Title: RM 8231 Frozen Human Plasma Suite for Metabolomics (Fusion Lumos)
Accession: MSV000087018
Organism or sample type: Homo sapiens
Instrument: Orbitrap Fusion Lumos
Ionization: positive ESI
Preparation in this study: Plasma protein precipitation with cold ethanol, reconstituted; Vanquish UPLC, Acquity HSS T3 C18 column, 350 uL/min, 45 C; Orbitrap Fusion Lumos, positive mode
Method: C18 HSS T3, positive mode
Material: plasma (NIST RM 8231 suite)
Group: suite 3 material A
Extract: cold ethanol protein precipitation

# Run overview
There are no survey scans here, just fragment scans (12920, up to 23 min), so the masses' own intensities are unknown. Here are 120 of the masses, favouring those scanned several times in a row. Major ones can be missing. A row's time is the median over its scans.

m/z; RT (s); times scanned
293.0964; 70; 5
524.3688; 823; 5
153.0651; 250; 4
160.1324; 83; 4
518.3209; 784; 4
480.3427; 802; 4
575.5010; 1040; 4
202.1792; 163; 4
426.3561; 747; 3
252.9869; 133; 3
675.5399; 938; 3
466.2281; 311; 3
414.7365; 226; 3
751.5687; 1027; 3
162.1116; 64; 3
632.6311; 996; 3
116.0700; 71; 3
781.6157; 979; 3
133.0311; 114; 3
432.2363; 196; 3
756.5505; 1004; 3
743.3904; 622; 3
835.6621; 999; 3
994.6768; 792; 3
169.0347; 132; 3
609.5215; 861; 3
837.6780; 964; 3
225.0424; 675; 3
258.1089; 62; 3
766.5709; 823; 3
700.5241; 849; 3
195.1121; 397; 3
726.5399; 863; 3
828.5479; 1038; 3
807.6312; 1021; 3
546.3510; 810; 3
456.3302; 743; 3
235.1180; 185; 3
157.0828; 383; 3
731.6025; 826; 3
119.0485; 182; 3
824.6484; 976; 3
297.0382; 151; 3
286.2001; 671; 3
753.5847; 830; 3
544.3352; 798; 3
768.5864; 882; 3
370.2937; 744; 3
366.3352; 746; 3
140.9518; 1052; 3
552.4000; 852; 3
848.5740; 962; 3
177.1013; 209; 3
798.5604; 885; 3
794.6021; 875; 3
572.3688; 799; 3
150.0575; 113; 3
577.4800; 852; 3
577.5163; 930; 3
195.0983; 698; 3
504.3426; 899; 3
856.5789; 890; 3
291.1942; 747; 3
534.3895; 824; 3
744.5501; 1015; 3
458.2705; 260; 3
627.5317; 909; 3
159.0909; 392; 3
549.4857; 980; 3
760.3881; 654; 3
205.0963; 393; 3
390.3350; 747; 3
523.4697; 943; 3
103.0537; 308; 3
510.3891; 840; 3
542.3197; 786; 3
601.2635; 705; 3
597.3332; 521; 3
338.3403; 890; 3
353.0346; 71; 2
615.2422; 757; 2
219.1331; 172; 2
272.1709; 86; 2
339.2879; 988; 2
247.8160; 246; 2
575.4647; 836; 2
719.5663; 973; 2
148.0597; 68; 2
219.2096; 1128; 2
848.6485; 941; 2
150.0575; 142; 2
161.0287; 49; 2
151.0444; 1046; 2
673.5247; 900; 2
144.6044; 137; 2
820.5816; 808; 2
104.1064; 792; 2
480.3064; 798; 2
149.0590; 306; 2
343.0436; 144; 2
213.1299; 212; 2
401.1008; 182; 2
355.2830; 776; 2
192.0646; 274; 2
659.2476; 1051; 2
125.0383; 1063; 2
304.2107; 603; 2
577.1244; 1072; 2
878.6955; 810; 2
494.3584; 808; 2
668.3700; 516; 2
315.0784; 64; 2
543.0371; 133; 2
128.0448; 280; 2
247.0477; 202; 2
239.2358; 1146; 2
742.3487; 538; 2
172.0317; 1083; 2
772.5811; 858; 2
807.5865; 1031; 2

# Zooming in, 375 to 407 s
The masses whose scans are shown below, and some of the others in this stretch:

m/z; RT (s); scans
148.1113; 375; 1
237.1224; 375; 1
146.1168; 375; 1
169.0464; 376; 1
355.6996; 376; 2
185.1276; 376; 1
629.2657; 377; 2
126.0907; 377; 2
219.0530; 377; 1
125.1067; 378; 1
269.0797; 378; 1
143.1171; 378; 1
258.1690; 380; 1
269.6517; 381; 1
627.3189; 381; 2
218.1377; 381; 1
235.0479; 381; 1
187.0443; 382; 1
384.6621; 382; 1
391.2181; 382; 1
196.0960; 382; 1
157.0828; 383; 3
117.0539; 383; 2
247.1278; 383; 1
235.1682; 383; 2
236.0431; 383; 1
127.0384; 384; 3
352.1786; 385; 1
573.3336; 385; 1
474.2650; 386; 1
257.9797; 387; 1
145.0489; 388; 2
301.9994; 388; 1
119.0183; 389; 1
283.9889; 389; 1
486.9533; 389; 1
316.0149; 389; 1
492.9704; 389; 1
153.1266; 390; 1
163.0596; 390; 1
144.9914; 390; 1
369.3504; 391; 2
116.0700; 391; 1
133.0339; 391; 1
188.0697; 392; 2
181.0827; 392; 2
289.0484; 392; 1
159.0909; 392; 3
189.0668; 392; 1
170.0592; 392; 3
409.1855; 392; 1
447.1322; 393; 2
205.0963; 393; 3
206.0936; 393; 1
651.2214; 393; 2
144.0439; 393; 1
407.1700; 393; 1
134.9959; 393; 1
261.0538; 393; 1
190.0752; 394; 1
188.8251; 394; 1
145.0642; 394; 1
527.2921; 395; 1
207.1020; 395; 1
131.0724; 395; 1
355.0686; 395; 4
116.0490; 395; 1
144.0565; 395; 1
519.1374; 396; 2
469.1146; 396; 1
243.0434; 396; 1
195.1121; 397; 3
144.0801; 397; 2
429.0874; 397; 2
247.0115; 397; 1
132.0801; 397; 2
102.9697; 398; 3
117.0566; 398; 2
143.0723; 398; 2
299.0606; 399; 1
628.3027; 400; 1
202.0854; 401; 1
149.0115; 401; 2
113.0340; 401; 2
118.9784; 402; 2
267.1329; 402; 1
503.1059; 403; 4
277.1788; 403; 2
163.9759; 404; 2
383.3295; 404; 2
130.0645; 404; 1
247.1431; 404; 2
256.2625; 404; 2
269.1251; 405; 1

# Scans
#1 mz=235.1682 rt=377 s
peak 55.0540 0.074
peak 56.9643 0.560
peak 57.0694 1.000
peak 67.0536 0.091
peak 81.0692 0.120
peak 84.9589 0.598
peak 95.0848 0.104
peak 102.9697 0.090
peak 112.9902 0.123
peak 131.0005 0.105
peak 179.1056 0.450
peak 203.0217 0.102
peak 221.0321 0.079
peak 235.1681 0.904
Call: Composition C15H23O2+; not identified further. A better scan would help confirm this.
Peak assignments: 55.0540 C4H7+ loss of C11H16O2 | 57.0694 C4H9+ loss of C11H14O2 | 67.0536 C5H7+ loss of C10H16O2 | 81.0692 C6H9+ loss of C9H14O2 | 95.0848 C7H11+ loss of C8H12O2 | 179.1056 C11H15O2+ loss of C4H8 | 235.1681 precursor

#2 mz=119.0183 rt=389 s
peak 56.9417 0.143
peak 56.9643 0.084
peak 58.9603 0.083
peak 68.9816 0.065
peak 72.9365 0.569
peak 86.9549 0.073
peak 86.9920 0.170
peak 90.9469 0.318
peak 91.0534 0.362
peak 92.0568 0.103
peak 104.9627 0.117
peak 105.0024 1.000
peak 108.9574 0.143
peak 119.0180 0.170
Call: Reads as magnesium adduct ion (MgC2H7O4+).

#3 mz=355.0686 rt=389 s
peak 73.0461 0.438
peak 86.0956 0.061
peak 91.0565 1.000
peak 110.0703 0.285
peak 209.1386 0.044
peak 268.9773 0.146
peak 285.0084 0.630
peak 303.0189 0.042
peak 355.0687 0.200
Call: Likely siloxane background ion.

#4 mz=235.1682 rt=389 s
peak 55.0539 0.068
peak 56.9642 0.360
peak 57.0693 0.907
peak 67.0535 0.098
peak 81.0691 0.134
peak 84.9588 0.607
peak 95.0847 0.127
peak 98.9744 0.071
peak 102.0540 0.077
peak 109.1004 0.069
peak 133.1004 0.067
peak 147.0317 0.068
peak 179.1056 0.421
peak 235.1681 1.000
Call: Tentatively 3,5-Ditert-butyl-4-hydroxybenzaldehyde, CC(C)(C)c1cc(C=O)cc(C(C)(C)C)c1O or a related isomer (C15H22O2, [M+H]+).
Possible structures for C15H22O2 [M+H]+ (probability): 3,5-Ditert-butyl-4-hydroxybenzaldehyde, CC(C)(C)c1cc(C=O)cc(C(C)(C)C)c1O, p=0.36 | 3,5-Di-tert-butylsalicylaldehyde, CC(C)(C)c1cc(C=O)c(O)c(C(C)(C)C)c1, p=0.12 | none of these, p=0.52
Peak assignments: 55.0539 C4H7+ loss of C11H16O2 | 57.0693 C4H9+ loss of C11H14O2 | 67.0535 C5H7+ loss of C10H16O2 | 81.0691 C6H9+ loss of C9H14O2 | 95.0847 C7H11+ loss of C8H12O2 | 109.1004 C8H13+ loss of C7H10O2 | 133.1004 C10H13+ loss of C5H10O2 | 179.1056 C11H15O2+ loss of C4H8 | 235.1681 precursor

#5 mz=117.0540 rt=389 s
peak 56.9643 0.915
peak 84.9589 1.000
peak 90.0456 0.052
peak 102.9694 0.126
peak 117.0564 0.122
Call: Best ion formula, uncertain: C5H9O3+. The call may need more than this one scan. Much of the strong signal is not assigned to this ion.

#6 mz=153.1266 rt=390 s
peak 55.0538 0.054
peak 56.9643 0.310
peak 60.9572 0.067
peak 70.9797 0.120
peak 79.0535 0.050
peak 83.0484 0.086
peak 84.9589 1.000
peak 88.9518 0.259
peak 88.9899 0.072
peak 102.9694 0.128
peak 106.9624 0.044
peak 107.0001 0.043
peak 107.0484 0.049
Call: Likely formula C10H16O ([M+H]+, ion C10H17O+). Much of the strong signal is not assigned to this ion.

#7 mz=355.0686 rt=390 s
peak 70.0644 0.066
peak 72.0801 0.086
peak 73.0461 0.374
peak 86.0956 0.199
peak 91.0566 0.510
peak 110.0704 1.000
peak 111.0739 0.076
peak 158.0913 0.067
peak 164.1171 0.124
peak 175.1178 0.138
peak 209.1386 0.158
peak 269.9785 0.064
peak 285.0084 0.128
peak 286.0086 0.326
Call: Likely metal adduct ion. A better scan would help confirm this.

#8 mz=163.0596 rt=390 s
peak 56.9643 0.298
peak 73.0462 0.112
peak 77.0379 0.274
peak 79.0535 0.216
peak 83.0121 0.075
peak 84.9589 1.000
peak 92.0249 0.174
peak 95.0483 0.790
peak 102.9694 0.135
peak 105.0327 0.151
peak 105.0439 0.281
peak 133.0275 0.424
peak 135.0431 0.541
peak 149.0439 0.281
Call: Best ion formula, uncertain: C6H11O5+.

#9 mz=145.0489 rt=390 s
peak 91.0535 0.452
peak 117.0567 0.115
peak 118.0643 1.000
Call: Composition C6H9O4+; not identified further. A better scan would help confirm this. Much of the strong signal is not assigned to this ion.

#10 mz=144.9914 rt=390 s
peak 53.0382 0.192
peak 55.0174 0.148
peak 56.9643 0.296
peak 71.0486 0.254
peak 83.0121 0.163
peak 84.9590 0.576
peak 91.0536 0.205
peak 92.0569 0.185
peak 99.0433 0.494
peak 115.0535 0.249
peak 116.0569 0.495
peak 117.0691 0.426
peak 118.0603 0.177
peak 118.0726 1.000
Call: By mass alone: 83.0121 C4H3O2+. No confident formula. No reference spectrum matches.

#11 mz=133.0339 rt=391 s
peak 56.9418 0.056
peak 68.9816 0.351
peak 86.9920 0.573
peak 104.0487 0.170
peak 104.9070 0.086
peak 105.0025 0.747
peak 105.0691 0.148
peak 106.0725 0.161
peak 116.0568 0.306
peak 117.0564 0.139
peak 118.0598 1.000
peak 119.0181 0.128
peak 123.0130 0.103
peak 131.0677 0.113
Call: Reads as magnesium adduct ion (MgC3H9O4+).

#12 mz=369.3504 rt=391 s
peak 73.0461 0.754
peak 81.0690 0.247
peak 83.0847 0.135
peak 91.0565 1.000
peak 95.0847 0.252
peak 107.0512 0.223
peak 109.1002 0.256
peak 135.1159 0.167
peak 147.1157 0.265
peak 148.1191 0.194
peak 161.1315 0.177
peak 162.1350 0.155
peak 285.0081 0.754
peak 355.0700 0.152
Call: Composition C27H45+; not identified further. A better scan would help confirm this. Much of the strong signal is not assigned to this ion.

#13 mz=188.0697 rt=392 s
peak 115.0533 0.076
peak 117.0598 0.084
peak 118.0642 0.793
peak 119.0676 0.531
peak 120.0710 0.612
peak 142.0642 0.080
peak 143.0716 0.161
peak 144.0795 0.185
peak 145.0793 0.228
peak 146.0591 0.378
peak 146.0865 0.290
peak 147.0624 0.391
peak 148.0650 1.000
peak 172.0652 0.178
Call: Composition C11H10NO2+; not identified further. Much of the strong signal is not assigned to this ion.

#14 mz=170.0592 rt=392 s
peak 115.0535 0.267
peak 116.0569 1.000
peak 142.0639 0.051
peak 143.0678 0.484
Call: Best ion formula, uncertain: C11H8NO+. Much of the strong signal is not assigned to this ion.

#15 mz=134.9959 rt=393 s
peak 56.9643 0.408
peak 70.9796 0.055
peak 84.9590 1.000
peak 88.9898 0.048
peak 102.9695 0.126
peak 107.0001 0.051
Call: Reads as calcium adduct ion (CaC2H7O4+).

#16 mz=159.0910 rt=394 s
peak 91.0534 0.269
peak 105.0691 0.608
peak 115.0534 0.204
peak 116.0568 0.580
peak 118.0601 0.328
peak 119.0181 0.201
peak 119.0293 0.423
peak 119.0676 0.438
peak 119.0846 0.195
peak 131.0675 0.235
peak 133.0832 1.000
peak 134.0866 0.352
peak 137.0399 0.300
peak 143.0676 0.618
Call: Composition C10H11N2+; not identified further. A better scan would help confirm this. Much of the strong signal is not assigned to this ion.

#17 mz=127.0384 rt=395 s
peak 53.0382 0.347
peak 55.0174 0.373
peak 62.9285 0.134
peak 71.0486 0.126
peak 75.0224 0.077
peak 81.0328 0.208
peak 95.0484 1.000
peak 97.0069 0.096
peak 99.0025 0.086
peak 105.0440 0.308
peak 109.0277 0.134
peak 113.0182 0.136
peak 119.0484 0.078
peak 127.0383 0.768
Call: Composition C6H7O3+; not identified further.

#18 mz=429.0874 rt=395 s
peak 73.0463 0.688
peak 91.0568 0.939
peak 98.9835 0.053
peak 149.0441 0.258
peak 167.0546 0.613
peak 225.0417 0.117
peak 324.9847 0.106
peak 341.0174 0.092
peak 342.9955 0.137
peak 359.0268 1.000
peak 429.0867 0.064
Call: Likely siloxane background ion.

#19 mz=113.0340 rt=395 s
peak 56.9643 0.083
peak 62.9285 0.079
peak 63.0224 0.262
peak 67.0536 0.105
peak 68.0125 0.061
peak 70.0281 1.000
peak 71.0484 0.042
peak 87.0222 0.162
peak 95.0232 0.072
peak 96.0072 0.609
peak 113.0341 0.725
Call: Tentatively Uracil, O=c1cc[nH]c(=O)[nH]1 (C4H4N2O2, [M+H]+).
Possible structures for C4H4N2O2 [M+H]+ (probability): Uracil, O=c1cc[nH]c(=O)[nH]1, p=0.59 | none of these, p=0.41
Peak assignments: 68.0125 C3H2NO+ loss of CH3NO | 70.0281 C3H4NO+ loss of HNCO | 95.0232 C4H3N2O+ loss of H2O | 96.0072 C4H2NO2+ loss of NH3 | 113.0341 precursor

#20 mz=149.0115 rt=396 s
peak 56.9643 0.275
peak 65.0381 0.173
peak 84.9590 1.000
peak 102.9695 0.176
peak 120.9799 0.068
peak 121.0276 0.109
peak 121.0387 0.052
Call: Reads as calcium adduct ion (CaC3H9O4+). A better scan would help confirm this.

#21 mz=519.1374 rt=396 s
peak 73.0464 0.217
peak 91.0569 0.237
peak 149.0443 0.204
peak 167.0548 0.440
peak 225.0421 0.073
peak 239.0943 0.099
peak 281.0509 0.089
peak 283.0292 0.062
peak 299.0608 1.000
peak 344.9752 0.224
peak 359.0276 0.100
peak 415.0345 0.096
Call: Likely siloxane background ion.

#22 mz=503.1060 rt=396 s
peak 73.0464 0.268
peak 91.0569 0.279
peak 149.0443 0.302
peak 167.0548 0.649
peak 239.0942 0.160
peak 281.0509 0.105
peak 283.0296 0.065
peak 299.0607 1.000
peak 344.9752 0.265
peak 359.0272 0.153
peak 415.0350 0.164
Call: By mass alone: 167.0548 C6H7N4O2+, 149.0443 C6H5N4O+. No confident formula. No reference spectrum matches.

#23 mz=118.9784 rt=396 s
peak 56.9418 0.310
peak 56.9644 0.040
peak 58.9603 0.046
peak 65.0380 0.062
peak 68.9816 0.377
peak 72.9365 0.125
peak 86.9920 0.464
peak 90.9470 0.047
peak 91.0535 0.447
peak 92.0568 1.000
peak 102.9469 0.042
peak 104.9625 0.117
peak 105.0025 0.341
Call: Reads as iron adduct ion (FeC2H7O2+). A better scan would help confirm this.

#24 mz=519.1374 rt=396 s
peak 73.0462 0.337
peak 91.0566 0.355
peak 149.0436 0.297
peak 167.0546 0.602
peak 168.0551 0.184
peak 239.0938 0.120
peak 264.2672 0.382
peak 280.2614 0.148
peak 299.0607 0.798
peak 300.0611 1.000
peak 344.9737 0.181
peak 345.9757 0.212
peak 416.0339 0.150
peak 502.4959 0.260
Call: Likely siloxane background ion. A better scan would help confirm this.

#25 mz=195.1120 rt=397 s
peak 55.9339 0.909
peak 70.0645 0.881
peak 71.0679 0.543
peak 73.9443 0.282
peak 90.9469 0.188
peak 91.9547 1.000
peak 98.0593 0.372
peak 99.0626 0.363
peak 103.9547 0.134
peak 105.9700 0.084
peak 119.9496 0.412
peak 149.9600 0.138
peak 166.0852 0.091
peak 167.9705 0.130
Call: Likely formula C10H14N2O2 ([M+H]+, ion C10H15N2O2+). Much of the strong signal is not assigned to this ion.

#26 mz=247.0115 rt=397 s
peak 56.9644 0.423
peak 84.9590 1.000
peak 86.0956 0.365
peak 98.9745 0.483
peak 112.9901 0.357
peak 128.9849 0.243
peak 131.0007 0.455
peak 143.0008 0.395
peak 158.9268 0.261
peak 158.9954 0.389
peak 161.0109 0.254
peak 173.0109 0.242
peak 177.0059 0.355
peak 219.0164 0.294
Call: Reads as calcium adduct ion (CaC7H11O7+).

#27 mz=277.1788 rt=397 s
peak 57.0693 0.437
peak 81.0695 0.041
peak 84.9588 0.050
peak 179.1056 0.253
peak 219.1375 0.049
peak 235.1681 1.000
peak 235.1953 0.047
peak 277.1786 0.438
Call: Tentatively (2,6-ditert-butyl-4-formylphenyl) acetate, CC(=O)Oc1c(C(C)(C)C)cc(C=O)cc1C(C)(C)C or a related isomer (C17H24O3, [M+H]+).
Possible structures for C17H24O3 [M+H]+ (probability): (2,6-ditert-butyl-4-formylphenyl) acetate, CC(=O)Oc1c(C(C)(C)C)cc(C=O)cc1C(C)(C)C, p=0.29 | (2,4-ditert-butyl-6-formylphenyl) acetate, CC(=O)Oc1c(C=O)cc(C(C)(C)C)cc1C(C)(C)C, p=0.05 | (3,6-ditert-butyl-2-formylphenyl) acetate, CC(=O)Oc1c(C(C)(C)C)ccc(C(C)(C)C)c1C=O, p=0.03 | CC(=O)OC=C1C=C(C(C)(C)C)C(=O)C(C(C)(C)C)=C1, p=0.03 | none of these, p=0.60
Peak assignments: 57.0693 C4H9+ | 81.0695 C6H9+ loss of C11H16O3 | 179.1056 C11H15O2+ loss of C6H10O | 235.1681 C15H23O2+ loss of C2H2O | 277.1786 precursor

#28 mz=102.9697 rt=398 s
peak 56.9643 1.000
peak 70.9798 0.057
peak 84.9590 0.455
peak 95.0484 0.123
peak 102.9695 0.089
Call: Reads as calcium adduct ion (CaCH3O3+).

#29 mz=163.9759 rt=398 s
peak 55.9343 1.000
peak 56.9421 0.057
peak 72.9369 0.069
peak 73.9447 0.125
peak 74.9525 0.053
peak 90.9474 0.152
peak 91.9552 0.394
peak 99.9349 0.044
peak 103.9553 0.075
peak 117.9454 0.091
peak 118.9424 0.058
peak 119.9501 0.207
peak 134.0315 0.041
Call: Likely inorganic or metal-containing ion.

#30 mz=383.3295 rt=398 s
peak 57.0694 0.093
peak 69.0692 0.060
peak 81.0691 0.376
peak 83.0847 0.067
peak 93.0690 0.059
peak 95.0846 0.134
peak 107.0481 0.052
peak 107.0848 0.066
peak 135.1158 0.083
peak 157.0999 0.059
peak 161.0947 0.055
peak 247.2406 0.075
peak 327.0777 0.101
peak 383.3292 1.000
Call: Tentatively 3,5-cholestadien-7-one, CC(C)CCCC(C)C1CCC2C3C(=O)C=C4C=CCCC4(C)C3CCC12C or a related isomer (C27H42O, [M+H]+).
Possible structures for C27H42O [M+H]+ (probability): 3,5-cholestadien-7-one, CC(C)CCCC(C)C1CCC2C3C(=O)C=C4C=CCCC4(C)C3CCC12C, p=0.41 | CC(C)CCCC(C)C1CCC2C3=CC=C4CC(=O)CCC4(C)C3CCC21C, p=0.20 | CC(C)CCCC(C)C1CCC2C3=CC(=O)C4CC=CCC4(C)C3CCC21C, p=0.06 | none of these, p=0.33
Peak assignments: 57.0694 C4H9+ | 69.0692 C5H9+ | 81.0691 C6H9+ | 83.0847 C6H11+ | 93.0690 C7H9+ | 95.0846 C7H11+ | 107.0481 C7H7O+ | 107.0848 C8H11+ | 135.1158 C10H15+ | 157.0999 C12H13+ | 161.0947 C11H13O+ | 247.2406 C18H31+ loss of C9H12O | 383.3292 precursor

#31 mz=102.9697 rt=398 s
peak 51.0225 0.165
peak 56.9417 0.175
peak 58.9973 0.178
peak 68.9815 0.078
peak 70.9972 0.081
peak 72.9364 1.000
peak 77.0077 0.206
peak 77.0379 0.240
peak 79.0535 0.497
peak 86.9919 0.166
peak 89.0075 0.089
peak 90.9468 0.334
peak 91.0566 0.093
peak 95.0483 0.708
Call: No confident formula. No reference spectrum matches.

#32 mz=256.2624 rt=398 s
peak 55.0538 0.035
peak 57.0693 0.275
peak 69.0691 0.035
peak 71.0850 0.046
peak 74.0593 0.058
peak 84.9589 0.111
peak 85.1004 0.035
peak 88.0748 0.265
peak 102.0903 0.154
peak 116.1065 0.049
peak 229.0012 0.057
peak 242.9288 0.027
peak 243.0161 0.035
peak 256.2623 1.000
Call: Likely Palmitamide, CCCCCCCCCCCCCCCC(N)=O or a close isomer (C16H33NO, [M+H]+).
Possible structures for C16H33NO [M+H]+ (probability): Palmitamide, CCCCCCCCCCCCCCCC(N)=O, p=0.44 | none of these, p=0.56
Peak assignments: 55.0538 C4H7+ | 57.0693 C4H9+ loss of C12H25NO | 69.0691 C5H9+ loss of C11H25NO | 71.0850 C5H11+ loss of C11H23NO | 74.0593 C3H8NO+ loss of C13H26 | 85.1004 C6H13+ loss of C10H21NO | 88.0748 C4H10NO+ loss of C12H24 | 102.0903 C5H12NO+ loss of C11H22 | 116.1065 C6H14NO+ loss of C10H20 | 256.2623 precursor

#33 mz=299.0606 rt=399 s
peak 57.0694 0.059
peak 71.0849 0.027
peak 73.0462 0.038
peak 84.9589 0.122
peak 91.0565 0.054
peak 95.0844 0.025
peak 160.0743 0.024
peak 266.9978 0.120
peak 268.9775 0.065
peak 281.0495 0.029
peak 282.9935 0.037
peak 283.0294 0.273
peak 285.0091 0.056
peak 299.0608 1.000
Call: Neutral losses: H2O to 281.0495. By mass alone: 95.0844 C7H11+, 71.0849 C5H11+, 57.0694 C4H9+. No confident formula. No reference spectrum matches.

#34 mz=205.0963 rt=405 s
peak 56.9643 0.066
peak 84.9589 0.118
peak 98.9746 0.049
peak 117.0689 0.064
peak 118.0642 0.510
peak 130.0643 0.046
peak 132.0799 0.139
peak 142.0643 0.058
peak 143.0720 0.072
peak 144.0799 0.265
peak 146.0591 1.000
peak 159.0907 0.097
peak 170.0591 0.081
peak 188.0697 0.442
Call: Tryptophan, C11H12N2O2, [M+H]+, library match (level 2). SMILES c1(CC(N)C(=O)O)c[nH]c2ccccc12 A positional isomer or stereoisomer could give the same spectrum.
Peak assignments: 117.0689 C9H9+ loss of C2H4N2O2 | 118.0642 C8H8N+ loss of C3H5NO2 | 130.0643 C9H8N+ indolylmethyl (quinolinium) | 132.0799 C9H10N+ loss of C2H3NO2 | 142.0643 C10H8N+ loss of CH5NO2 | 144.0799 C10H10N+ loss of CH3NO2 | 146.0591 C9H8NO+ loss of C2H5NO | 159.0907 C10H11N2+ tryptophan immonium | 170.0591 C11H8NO+ loss of H2O + NH3 | 188.0697 C11H10NO2+ loss of NH3

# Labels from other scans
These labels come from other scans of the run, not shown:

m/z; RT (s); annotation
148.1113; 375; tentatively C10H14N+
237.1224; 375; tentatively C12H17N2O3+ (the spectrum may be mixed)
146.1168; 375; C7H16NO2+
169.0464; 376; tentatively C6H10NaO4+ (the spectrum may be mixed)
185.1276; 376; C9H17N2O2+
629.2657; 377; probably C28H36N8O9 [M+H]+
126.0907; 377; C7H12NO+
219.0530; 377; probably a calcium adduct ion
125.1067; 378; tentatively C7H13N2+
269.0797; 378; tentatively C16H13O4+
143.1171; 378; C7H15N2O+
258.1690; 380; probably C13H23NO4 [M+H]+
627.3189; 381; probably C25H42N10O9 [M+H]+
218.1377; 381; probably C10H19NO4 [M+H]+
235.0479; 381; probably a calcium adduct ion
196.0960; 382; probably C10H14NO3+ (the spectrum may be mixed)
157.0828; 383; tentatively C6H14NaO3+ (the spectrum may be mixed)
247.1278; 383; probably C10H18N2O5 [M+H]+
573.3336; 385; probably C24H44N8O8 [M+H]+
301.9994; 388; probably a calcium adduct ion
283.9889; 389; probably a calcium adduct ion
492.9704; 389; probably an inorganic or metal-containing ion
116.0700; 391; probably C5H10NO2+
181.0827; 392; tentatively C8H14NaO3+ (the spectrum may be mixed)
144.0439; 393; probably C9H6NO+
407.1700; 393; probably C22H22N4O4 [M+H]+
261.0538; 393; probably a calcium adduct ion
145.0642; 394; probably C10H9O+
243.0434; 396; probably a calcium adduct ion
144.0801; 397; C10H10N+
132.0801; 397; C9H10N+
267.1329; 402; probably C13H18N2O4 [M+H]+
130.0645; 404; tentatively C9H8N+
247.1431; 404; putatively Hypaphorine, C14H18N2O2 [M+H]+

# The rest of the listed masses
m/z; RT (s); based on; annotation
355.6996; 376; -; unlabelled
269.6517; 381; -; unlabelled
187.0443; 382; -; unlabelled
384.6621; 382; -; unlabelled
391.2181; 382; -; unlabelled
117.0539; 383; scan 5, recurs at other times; tentatively C5H9O3+ (the spectrum may be mixed) (perhaps background, or a peak's tail)
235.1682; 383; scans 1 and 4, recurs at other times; tentatively 3,5-Ditert-butyl-4-hydroxybenzaldehyde or an isomer, C15H22O2 [M+H]+, usually a lab contaminant (perhaps background, or a peak's tail)
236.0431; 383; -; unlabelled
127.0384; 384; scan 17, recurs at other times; probably C6H7O3+ (perhaps background, or a peak's tail)
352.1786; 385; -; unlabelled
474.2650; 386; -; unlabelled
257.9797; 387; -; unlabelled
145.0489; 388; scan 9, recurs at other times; probably C6H9O4+ (the spectrum may be mixed) (perhaps background, or a peak's tail)
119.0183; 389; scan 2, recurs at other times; probably a magnesium adduct ion (perhaps background, or a peak's tail)
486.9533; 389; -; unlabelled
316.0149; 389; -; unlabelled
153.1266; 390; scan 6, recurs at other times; probably C10H16O [M+H]+ (the spectrum may be mixed) (perhaps background, or a peak's tail)
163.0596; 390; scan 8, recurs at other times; tentatively C6H11O5+ (perhaps background, or a peak's tail)
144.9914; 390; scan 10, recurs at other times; unlabelled (perhaps background, or a peak's tail)
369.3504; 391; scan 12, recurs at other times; probably C27H45+ (the spectrum may be mixed) (perhaps background, or a peak's tail)
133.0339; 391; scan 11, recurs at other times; probably a magnesium adduct ion (perhaps background, or a peak's tail)
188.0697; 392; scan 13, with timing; probably [M+H-NH3]+ of the molecule that gives 205.0963 (putatively Tryptophan)
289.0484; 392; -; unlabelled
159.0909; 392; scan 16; probably C10H11N2+ (the spectrum may be mixed)
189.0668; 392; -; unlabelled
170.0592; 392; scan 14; tentatively C11H8NO+ (the spectrum may be mixed)
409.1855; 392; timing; probably [2M+H]+ of the molecule that gives 205.0963 (putatively Tryptophan)
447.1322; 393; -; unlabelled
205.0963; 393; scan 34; putatively Tryptophan, C11H12N2O2 [M+H]+
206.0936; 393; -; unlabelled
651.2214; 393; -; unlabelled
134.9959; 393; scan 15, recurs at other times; probably a calcium adduct ion (perhaps background, or a peak's tail)
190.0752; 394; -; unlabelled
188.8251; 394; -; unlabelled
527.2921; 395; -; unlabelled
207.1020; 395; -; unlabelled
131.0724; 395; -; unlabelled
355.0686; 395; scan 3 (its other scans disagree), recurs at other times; probably a siloxane background ion (perhaps background, or a peak's tail)
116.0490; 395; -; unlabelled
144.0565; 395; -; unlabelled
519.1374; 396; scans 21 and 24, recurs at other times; probably a siloxane background ion (perhaps background, or a peak's tail)
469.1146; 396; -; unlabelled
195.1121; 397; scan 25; probably C10H14N2O2 [M+H]+ (the spectrum may be mixed)
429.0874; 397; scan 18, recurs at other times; probably a siloxane background ion (perhaps background, or a peak's tail)
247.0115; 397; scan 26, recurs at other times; probably a calcium adduct ion (perhaps background, or a peak's tail)
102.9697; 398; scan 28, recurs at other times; probably a calcium adduct ion (perhaps background, or a peak's tail)
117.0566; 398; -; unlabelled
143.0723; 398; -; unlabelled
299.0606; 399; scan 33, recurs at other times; unlabelled (perhaps background, or a peak's tail)
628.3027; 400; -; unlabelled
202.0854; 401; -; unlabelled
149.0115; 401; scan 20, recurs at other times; probably a calcium adduct ion (perhaps background, or a peak's tail)
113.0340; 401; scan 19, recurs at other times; tentatively Uracil, C4H4N2O2 [M+H]+ (perhaps background, or a peak's tail)
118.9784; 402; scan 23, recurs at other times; probably an iron adduct ion (perhaps background, or a peak's tail)
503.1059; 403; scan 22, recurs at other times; unlabelled (perhaps background, or a peak's tail)
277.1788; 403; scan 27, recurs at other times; tentatively (2,6-ditert-butyl-4-formylphenyl) acetate or an isomer, C17H24O3 [M+H]+, usually a lab contaminant (perhaps background, or a peak's tail)
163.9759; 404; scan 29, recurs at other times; probably an inorganic or metal-containing ion (perhaps background, or a peak's tail)
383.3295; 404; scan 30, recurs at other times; tentatively 3,5-cholestadien-7-one or an isomer, C27H42O [M+H]+ (perhaps background, or a peak's tail)
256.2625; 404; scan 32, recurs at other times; likely Palmitamide or an isomer, C16H33NO [M+H]+, usually a lab contaminant (perhaps background, or a peak's tail)
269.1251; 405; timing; probably [M+Na]+ of the molecule that gives 247.1431 (putatively Hypaphorine)

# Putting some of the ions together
- At 393 s, 3 masses probably come from one molecule, putatively Tryptophan (C11H12N2O2): 205.0963 [M+H]+, 409.1855 [2M+H]+ and 188.0697 [M+H-NH3]+.
- At 404 s, 2 masses probably come from one molecule, putatively Hypaphorine (C14H18N2O2): 247.1431 [M+H]+ and 269.1251 [M+Na]+.